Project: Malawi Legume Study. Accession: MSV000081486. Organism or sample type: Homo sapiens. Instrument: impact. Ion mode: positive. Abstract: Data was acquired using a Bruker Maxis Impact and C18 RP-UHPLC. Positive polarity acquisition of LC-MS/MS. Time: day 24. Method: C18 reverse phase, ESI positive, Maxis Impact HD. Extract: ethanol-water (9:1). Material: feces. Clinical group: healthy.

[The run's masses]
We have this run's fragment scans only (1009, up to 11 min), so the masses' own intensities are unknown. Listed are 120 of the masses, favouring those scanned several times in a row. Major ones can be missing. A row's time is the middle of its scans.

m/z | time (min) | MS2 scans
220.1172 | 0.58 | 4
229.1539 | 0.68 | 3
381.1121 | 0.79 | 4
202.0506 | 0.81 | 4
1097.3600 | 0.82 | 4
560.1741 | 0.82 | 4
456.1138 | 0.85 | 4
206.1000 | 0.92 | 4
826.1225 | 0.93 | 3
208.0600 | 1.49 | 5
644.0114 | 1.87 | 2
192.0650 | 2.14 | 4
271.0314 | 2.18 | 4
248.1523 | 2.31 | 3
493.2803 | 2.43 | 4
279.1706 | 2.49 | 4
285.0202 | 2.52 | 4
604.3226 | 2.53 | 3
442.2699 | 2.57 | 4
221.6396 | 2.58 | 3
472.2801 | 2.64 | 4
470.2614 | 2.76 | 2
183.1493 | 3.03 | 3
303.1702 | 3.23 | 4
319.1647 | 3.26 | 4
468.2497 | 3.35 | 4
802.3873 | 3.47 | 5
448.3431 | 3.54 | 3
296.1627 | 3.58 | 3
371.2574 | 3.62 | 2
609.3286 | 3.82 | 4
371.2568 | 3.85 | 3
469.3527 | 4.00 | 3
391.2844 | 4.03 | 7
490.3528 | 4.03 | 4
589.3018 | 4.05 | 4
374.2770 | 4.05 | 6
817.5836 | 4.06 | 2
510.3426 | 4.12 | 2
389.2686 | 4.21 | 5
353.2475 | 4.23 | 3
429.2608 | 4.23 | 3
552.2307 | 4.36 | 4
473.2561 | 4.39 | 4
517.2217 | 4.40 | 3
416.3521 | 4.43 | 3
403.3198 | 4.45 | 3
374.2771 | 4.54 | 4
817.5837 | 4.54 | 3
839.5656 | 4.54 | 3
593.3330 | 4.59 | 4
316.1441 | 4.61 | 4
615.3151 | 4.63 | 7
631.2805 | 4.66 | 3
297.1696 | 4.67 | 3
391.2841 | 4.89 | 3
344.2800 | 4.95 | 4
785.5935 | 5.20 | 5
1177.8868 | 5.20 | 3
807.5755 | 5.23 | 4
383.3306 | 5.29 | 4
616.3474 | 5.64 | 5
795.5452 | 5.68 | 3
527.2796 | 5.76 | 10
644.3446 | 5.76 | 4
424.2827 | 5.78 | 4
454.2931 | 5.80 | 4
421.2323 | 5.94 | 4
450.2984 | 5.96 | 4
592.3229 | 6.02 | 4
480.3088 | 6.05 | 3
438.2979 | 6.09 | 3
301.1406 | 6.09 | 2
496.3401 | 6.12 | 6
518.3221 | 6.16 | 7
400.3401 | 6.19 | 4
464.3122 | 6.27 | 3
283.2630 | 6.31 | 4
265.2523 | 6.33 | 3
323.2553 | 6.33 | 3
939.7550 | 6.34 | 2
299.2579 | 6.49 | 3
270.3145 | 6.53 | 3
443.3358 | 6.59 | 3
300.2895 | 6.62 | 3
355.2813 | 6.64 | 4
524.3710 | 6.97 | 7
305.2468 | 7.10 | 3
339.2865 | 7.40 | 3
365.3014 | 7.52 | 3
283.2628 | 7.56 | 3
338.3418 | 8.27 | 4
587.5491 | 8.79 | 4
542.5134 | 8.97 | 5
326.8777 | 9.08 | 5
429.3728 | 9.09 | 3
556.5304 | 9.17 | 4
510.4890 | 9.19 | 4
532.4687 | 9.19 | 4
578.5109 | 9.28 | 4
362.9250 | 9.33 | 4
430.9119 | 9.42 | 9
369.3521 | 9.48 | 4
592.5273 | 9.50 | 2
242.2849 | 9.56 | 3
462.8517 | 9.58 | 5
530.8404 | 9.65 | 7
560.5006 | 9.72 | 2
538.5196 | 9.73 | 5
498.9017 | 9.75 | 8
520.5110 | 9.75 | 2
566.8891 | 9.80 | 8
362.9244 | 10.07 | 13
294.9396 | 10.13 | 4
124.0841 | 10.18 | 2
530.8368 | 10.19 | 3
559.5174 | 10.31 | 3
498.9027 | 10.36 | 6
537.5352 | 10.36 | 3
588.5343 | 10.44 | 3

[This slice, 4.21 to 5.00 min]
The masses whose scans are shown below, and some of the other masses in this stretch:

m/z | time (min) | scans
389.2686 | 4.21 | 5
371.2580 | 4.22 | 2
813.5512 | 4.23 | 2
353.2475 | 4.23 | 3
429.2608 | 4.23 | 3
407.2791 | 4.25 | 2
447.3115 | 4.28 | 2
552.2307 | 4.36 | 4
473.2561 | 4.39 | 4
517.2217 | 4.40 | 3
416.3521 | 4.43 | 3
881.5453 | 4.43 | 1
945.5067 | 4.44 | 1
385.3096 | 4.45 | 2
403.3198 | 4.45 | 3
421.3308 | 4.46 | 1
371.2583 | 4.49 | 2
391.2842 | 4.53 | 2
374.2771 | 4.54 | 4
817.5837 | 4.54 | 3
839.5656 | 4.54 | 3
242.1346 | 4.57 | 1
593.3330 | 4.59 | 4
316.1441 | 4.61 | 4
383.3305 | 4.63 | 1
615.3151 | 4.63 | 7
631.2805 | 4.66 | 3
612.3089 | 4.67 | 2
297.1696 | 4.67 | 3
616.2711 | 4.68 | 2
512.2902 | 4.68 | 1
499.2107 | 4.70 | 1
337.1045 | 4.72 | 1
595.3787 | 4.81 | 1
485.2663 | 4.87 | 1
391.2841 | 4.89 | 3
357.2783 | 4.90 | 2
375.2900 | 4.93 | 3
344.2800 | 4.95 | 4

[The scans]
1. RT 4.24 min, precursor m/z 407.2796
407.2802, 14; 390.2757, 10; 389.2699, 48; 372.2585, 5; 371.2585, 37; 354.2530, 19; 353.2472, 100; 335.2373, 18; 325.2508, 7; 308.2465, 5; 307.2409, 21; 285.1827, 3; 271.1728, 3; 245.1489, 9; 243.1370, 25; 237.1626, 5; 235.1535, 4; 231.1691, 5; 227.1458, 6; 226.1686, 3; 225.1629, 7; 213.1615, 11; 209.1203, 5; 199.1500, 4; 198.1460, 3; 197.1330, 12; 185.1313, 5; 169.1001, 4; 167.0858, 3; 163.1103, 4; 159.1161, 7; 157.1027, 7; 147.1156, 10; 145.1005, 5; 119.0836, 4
C24H38O5, [M+H]+: 3-alpha-7-beta-12-keto or an isomer (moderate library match). C1(O)CCC2(C)C(C1)CC(O)C1C2CC(=O)C2(C)C(C(C)CCC(=O)O)CCC12. (Lipids and lipid-like molecules > Steroids and steroid derivatives).
Peak formulas, by exact mass:
- 145.1005 = C11H13+
- 147.1156 = C11H15+
- 159.1161 = C12H15+
- 169.1001 = C13H13+
- 185.1313 = C14H17+
- 197.1330 = C15H17+
- 307.2409 = C23H31+
- 335.2373 = C24H31O+
- 353.2472 = C24H33O2+
- 371.2585 = C24H35O3+
- 389.2699 = C24H37O4+
- 407.2802 = C24H39O5+ (precursor)

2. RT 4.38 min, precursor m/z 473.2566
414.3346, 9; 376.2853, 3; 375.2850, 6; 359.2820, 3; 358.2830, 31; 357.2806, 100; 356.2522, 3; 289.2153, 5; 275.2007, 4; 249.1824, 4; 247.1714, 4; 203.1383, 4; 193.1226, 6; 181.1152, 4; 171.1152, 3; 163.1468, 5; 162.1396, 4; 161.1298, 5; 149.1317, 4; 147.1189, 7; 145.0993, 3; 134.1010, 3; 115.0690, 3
[M+H]+ of C24H40O7S: Ursodeoxycholic acid 3-sulfate, CC(CCC(=O)O)C1CCC2C3C(O)CC4CC(OS(=O)(=O)O)CCC4(C)C3CCC12C, or an isomer much like it. Estimated probability 0.91. Likely class: Steroids and steroid derivatives.
Structure candidates for C24H40O7S [M+H]+, most likely first:
- Ursodeoxycholic acid 3-sulfate, CC(CCC(=O)O)C1CCC2C3C(O)CC4CC(OS(=O)(=O)O)CCC4(C)C3CCC12C, p=0.18
- Chenodeoxycholic acid sulfate, CC(CCC(=O)O)C1CCC2C3C(OS(=O)(=O)O)CC4CC(O)CCC4(C)C3CCC12C, p=0.08
- deoxycholic acid 12-sulfate, CC(CCC(=O)O)C1CCC2C3CCC4CC(O)CCC4(C)C3CC(OS(=O)(=O)O)C12C, p=0.04
- other, p=0.70
Peak formulas, by exact mass:
- 149.1317 = C11H17+
- 193.1226 = C12H17O2+
- 247.1714 = C13H27O2S+
- 289.2153 = C19H29O2+
- 357.2806 = C21H41O2S+

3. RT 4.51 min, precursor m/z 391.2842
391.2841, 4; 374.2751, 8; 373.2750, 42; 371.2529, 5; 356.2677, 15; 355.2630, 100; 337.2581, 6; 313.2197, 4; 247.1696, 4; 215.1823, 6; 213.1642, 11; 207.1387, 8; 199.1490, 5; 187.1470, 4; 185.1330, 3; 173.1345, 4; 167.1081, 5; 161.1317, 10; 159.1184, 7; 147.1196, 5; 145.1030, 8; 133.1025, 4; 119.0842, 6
Ion formula C24H39O4+; adduct and structure open. Estimated probability 1.00. Likely class: Steroids and steroid derivatives.
Peak formulas, by exact mass:
- 133.1025 = C10H13+
- 161.1317 = C12H17+
- 167.1081 = C10H15O2+
- 187.1470 = C14H19+
- 199.1490 = C15H19+
- 207.1387 = C13H19O2+
- 213.1642 = C16H21+
- 247.1696 = C16H23O2+
- 355.2630 = C24H35O2+
- 373.2750 = C24H37O3+
- 391.2841 = C24H39O4+ (precursor)

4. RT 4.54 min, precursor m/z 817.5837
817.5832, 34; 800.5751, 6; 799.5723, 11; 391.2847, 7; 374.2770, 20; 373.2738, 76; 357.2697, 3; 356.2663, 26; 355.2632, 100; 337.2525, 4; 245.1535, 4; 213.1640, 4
Ion formula C48H81O10+; adduct and structure open. Estimated probability 1.00. Likely class: Steroids and steroid derivatives.
Peak formulas, by exact mass:
- 355.2632 = C24H35O2+
- 373.2738 = C24H37O3+
- 391.2847 = C24H39O4+
- 799.5723 = C48H79O9+
- 817.5832 = C48H81O10+ (precursor)

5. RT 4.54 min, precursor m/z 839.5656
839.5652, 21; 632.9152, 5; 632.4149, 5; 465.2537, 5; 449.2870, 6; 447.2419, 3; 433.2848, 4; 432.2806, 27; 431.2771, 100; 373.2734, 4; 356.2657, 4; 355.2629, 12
Ion formula C48H80NaO10+; adduct and structure open. Estimated probability 1.00. Likely class: Steroids and steroid derivatives.

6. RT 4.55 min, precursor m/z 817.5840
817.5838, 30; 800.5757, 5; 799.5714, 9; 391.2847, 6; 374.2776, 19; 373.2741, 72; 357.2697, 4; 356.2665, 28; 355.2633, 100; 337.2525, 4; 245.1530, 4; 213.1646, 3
Ion formula C48H81O10+; adduct and structure open. Estimated probability 1.00. Likely class: Steroids and steroid derivatives.
Peak formulas, by exact mass:
- 245.1530 = C16H21O2+
- 355.2633 = C24H35O2+
- 373.2741 = C24H37O3+
- 391.2847 = C24H39O4+
- 799.5714 = C48H79O9+
- 817.5838 = C48H81O10+ (precursor)

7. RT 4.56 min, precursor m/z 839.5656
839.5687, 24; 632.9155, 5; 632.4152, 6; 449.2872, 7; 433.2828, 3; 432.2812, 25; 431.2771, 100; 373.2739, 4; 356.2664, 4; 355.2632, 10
Ion formula C48H80NaO10+; adduct and structure open. Estimated probability 1.00. Likely class: Steroids and steroid derivatives.

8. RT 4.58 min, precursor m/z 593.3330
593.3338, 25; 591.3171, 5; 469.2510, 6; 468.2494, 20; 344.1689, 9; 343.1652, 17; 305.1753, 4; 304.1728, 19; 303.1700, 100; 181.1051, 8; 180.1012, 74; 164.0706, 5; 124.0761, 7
Ion C33H45N4O6+, likely [M+H]+ of C33H44N4O6; structure open. Estimated probability 0.99. Likely class: Tetrapyrroles and derivatives.
Structure candidates for C33H44N4O6 [M+H]+, most likely first:
- Urobilinogen, CCC1=C(C)C(Cc2[nH]c(Cc3[nH]c(CC4NC(=O)C(C)=C4CC)c(C)c3CCC(=O)O)c(CCC(=O)O)c2C)NC1=O, p=0.47
- CCC1=C(C)C(Cc2[nH]c(Cc3[nH]c(CC4NC(=O)C(CC)=C4C)c(C)c3CCC(=O)O)c(CCC(=O)O)c2C)NC1=O, p=0.14
- other, p=0.39
Peak formulas, by exact mass:
- 124.0761 = C7H10NO+
- 164.0706 = C9H10NO2+
- 180.1012 = C10H14NO2+
- 303.1700 = C17H23N2O3+
- 343.1652 = C19H23N2O4+
- 468.2494 = C26H34N3O5+
- 593.3338 = C33H45N4O6+ (precursor)

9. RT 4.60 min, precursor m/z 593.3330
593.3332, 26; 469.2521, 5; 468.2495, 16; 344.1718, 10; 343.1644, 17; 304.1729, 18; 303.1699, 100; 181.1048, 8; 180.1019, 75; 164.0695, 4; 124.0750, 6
Ion C33H45N4O6+, likely [M+H]+ of C33H44N4O6; structure open. Estimated probability 0.99. Likely class: Tetrapyrroles and derivatives.
Structure candidates for C33H44N4O6 [M+H]+, most likely first:
- Urobilinogen, CCC1=C(C)C(Cc2[nH]c(Cc3[nH]c(CC4NC(=O)C(C)=C4CC)c(C)c3CCC(=O)O)c(CCC(=O)O)c2C)NC1=O, p=0.47
- CCC1=C(C)C(Cc2[nH]c(Cc3[nH]c(CC4NC(=O)C(CC)=C4C)c(C)c3CCC(=O)O)c(CCC(=O)O)c2C)NC1=O, p=0.14
- other, p=0.39
Peak formulas, by exact mass:
- 124.0750 = C7H10NO+
- 180.1019 = C10H14NO2+
- 303.1699 = C17H23N2O3+
- 343.1644 = C19H23N2O4+
- 468.2495 = C26H34N3O5+
- 593.3332 = C33H45N4O6+ (precursor)

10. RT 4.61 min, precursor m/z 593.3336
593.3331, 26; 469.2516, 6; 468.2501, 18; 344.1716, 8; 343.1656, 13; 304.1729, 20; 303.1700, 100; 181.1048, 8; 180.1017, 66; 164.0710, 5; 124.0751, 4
Ion C33H45N4O6+, likely [M+H]+ of C33H44N4O6; structure open. Estimated probability 0.99. Likely class: Tetrapyrroles and derivatives.
Structure candidates for C33H44N4O6 [M+H]+, most likely first:
- Urobilinogen, CCC1=C(C)C(Cc2[nH]c(Cc3[nH]c(CC4NC(=O)C(C)=C4CC)c(C)c3CCC(=O)O)c(CCC(=O)O)c2C)NC1=O, p=0.47
- CCC1=C(C)C(Cc2[nH]c(Cc3[nH]c(CC4NC(=O)C(CC)=C4C)c(C)c3CCC(=O)O)c(CCC(=O)O)c2C)NC1=O, p=0.14
- other, p=0.39
Peak formulas, by exact mass:
- 124.0751 = C7H10NO+
- 164.0710 = C9H10NO2+
- 180.1017 = C10H14NO2+
- 303.1700 = C17H23N2O3+
- 343.1656 = C19H23N2O4+
- 593.3331 = C33H45N4O6+ (precursor)

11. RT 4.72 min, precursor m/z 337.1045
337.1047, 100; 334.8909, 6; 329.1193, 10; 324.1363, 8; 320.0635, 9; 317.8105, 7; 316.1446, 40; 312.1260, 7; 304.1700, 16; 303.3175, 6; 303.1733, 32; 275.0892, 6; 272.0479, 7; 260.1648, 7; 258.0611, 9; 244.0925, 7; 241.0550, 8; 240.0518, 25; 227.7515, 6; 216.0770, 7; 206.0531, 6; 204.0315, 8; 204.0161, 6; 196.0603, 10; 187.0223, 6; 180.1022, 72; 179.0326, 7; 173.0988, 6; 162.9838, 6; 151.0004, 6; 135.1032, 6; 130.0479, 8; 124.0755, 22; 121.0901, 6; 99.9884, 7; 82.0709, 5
Ion formula C18H18NaO5+; adduct and structure open. Another ion of the same compound would help confirm this. Much of the strong signal is not assigned to this ion.

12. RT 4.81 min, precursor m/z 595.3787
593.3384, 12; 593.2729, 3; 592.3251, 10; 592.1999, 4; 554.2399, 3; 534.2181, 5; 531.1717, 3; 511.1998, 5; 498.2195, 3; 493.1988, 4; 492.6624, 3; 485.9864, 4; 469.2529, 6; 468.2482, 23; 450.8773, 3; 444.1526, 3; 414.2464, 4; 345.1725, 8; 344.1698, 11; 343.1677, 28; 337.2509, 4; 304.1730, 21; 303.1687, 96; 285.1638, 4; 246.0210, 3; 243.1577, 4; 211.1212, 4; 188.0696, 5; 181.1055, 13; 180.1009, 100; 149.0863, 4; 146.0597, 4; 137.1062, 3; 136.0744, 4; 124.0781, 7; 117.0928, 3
[M+H]+ of C35H50N2O6; best candidate, uncertain: Trp-CA, CC(CCC(=O)NC(Cc1c[nH]c2ccccc12)C(=O)O)C1CCC2C3C(O)CC4CC(O)CCC4(C)C3CC(O)C12C. A better scan would help confirm this. Estimated probability 0.54.
Structure candidates for C35H50N2O6 [M+H]+, most likely first:
- Trp-CA, CC(CCC(=O)NC(Cc1c[nH]c2ccccc12)C(=O)O)C1CCC2C3C(O)CC4CC(O)CCC4(C)C3CC(O)C12C, p=0.54
- CC(CCC(=O)n1cc(CC(N)C(=O)O)c2ccccc21)C1CCC2C3C(O)CC4CC(O)CCC4(C)C3CC(O)C12C, p=0.03
- other, p=0.43
Peak formulas, by exact mass:
- 180.1009 = C10H14NO2+
- 188.0696 = C11H10NO2+
- 285.1638 = C22H21+
- 303.1687 = C17H23N2O3+
- 343.1677 = C19H23N2O4+

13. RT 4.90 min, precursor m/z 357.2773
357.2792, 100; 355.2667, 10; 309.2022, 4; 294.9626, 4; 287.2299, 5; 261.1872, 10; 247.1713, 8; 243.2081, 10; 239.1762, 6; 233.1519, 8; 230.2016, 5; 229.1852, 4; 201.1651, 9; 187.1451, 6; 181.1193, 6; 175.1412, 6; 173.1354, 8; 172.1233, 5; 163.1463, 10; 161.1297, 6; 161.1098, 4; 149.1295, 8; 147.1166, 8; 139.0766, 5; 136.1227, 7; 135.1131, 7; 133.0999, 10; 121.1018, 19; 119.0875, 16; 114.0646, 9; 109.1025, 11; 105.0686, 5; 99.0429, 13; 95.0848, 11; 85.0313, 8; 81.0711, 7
Tentative composition C24H37O2+.

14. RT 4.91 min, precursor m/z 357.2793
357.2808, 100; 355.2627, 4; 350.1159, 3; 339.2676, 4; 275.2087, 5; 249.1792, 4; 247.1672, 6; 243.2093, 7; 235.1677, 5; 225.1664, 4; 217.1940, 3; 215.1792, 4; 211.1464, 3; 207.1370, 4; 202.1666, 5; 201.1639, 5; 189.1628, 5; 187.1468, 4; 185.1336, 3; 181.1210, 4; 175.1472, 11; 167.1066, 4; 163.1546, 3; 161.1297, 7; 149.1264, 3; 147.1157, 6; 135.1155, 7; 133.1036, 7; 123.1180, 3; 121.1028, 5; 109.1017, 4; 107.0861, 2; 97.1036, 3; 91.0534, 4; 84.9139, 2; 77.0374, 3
Ion formula C24H37O2+; adduct and structure open. Estimated probability 0.99.
Peak formulas, by exact mass:
- 77.0374 = C6H5+
- 91.0534 = C7H7+
- 107.0861 = C8H11+
- 109.1017 = C8H13+
- 123.1180 = C9H15+
- 147.1157 = C11H15+
- 167.1066 = C10H15O2+
- 175.1472 = C13H19+
- 181.1210 = C11H17O2+
- 185.1336 = C14H17+
- 187.1468 = C14H19+
- 189.1628 = C14H21+
- 201.1639 = C15H21+
- 207.1370 = C13H19O2+
- 215.1792 = C16H23+
- 217.1940 = C16H25+
- 235.1677 = C15H23O2+
- 243.2093 = C18H27+
- 339.2676 = C24H35O+
- 357.2808 = C24H37O2+ (precursor)

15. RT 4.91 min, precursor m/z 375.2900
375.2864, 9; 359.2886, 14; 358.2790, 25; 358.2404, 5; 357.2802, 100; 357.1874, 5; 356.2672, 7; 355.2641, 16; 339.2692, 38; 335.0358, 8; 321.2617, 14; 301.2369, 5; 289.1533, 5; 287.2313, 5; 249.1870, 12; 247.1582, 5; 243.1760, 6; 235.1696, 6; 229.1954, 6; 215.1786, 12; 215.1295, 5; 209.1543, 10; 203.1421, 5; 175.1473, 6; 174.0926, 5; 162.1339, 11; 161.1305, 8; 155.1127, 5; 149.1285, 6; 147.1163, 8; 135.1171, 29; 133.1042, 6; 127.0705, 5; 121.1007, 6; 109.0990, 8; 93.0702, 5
Ion formula C24H39O3+; adduct and structure open. Estimated probability 1.00. Likely class: Steroids and steroid derivatives.
Peak formulas, by exact mass:
- 93.0702 = C7H9+
- 121.1007 = C9H13+
- 135.1171 = C10H15+
- 147.1163 = C11H15+
- 175.1473 = C13H19+
- 203.1421 = C14H19O+
- 209.1543 = C13H21O2+
- 215.1786 = C16H23+
- 229.1954 = C17H25+
- 235.1696 = C15H23O2+
- 243.1760 = C17H23O+
- 249.1870 = C16H25O2+
- 339.2692 = C24H35O+
- 357.2802 = C24H37O2+
- 375.2864 = C24H39O3+ (precursor)

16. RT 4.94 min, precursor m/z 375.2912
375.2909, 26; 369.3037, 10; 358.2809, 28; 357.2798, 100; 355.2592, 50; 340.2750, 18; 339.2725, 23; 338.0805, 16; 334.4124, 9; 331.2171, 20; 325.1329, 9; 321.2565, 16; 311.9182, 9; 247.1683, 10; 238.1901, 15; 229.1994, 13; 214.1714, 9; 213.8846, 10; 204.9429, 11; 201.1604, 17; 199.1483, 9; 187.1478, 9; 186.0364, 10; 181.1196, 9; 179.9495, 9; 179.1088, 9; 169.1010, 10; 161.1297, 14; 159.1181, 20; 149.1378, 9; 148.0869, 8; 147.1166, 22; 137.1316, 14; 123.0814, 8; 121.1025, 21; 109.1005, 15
Ion formula C24H39O3+; adduct and structure open. Estimated probability 0.98. Likely class: Steroids and steroid derivatives.
Peak formulas, by exact mass:
- 109.1005 = C8H13+
- 121.1025 = C9H13+
- 123.0814 = C8H11O+
- 137.1316 = C10H17+
- 147.1166 = C11H15+
- 159.1181 = C12H15+
- 169.1010 = C13H13+
- 187.1478 = C14H19+
- 199.1483 = C15H19+
- 247.1683 = C16H23O2+
- 321.2565 = C24H33+
- 357.2798 = C24H37O2+
- 375.2909 = C24H39O3+ (precursor)

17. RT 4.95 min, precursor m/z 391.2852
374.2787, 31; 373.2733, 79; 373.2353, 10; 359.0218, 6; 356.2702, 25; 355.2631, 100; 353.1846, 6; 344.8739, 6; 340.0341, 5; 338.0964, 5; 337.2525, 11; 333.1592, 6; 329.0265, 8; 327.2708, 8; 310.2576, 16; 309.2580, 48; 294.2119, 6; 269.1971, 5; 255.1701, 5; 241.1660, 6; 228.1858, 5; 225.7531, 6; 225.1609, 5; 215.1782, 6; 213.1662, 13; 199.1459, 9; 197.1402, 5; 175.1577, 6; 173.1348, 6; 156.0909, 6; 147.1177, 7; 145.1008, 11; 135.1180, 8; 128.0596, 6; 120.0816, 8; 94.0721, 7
[M+H]+ of C24H38O4. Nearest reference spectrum 12-Ketolithocholic acid, CC(CCC(=O)O)C1CCC2C3CCC4CC(O)CCC4(C)C3CC(=O)C12C; the fit is partial, so an isomer is as likely. (Lipids and lipid-like molecules > Steroids and steroid derivatives).
Peak formulas, by exact mass:
- 145.1008 = C11H13+
- 215.1782 = C16H23+
- 309.2580 = C23H33+
- 327.2708 = C23H35O+
- 337.2525 = C24H33O+
- 355.2631 = C24H35O2+
- 373.2733 = C24H37O3+

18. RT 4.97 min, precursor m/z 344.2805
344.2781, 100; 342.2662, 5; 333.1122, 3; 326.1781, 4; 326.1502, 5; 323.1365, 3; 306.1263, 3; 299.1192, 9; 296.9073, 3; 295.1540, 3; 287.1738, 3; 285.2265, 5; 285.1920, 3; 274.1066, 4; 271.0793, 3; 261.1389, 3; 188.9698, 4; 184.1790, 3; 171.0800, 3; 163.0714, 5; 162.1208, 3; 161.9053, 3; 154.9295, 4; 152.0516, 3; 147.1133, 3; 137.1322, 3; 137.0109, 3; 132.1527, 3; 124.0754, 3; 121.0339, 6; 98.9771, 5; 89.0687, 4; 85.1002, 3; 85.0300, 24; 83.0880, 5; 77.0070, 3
Tentative composition C19H38NO4+.

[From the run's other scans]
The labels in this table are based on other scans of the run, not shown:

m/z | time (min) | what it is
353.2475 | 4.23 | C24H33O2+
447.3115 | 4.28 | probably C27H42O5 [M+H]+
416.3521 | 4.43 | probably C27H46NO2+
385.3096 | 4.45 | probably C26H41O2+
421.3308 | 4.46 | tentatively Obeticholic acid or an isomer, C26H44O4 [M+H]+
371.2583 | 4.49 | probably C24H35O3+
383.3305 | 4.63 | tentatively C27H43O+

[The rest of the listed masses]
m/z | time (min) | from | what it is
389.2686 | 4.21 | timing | probably [M+H-H2O]+ of the molecule that gives 407.2791 (tentatively 3-alpha-7-beta-12-keto or an isomer)
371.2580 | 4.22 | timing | probably [M+H-2H2O]+ of the molecule that gives 407.2791 (tentatively 3-alpha-7-beta-12-keto or an isomer)
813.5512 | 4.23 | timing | probably [2M+H]+ of the molecule that gives 407.2791 (tentatively 3-alpha-7-beta-12-keto or an isomer)
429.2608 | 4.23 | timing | probably [M+Na]+ of the molecule that gives 407.2791 (tentatively 3-alpha-7-beta-12-keto or an isomer)
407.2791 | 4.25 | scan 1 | tentatively 3-alpha-7-beta-12-keto or an isomer, C24H38O5 [M+H]+
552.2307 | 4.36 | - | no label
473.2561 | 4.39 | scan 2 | Ursodeoxycholic acid 3-sulfate or an isomer, C24H40O7S [M+H]+
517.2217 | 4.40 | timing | probably [M+2Na-H]+ of the molecule that gives 473.2561 (Ursodeoxycholic acid 3-sulfate or an isomer)
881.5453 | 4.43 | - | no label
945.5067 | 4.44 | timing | probably [2M+H]+ of the molecule that gives 473.2561 (Ursodeoxycholic acid 3-sulfate or an isomer)
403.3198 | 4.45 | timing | probably [M+H-H2O]+ of the molecule that gives 421.3308 (tentatively Obeticholic acid or an isomer)
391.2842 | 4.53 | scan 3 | C24H39O4+
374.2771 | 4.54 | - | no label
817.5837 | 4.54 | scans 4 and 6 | C48H81O10+
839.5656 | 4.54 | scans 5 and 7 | C48H80NaO10+
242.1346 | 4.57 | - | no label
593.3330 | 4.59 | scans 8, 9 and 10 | probably C33H44N4O6 [M+H]+
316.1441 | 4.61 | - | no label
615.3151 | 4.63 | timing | probably [M+Na]+ of the molecule that gives 593.3330 (C33H44N4O6)
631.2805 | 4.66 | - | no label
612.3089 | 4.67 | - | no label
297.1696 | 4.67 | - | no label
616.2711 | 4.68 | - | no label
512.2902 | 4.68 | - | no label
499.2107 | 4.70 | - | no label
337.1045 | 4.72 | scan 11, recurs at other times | probably C18H18NaO5+ (the spectrum may be mixed) (perhaps background, or a peak's tail)
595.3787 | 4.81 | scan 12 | tentatively Trp-CA, C35H50N2O6 [M+H]+
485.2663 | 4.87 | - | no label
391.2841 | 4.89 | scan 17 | tentatively 12-Ketolithocholic acid or an isomer, C24H38O4 [M+H]+
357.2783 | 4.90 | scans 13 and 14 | tentatively C24H37O2+
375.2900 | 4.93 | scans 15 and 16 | C24H39O3+
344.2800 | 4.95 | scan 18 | tentatively C19H38NO4+

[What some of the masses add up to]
- At 4.25 min, 5 masses probably come from one molecule, tentatively 3-alpha-7-beta-12-keto or an isomer (C24H38O5): 407.2791 [M+H]+, 429.2608 [M+Na]+, 389.2686 [M+H-H2O]+, 371.2580 [M+H-2H2O]+ and 813.5512 [2M+H]+.
- At 4.39 min, 3 masses probably come from one molecule, Ursodeoxycholic acid 3-sulfate or an isomer (C24H40O7S): 473.2561 [M+H]+, 517.2217 [M+2Na-H]+ and 945.5067 [2M+H]+.
- At 4.46 min, 2 masses probably come from one molecule, tentatively Obeticholic acid or an isomer (C26H44O4): 421.3308 [M+H]+ and 403.3198 [M+H-H2O]+.
- At 4.59 min, 2 masses probably come from one molecule, C33H44N4O6: 593.3330 [M+H]+ and 615.3151 [M+Na]+.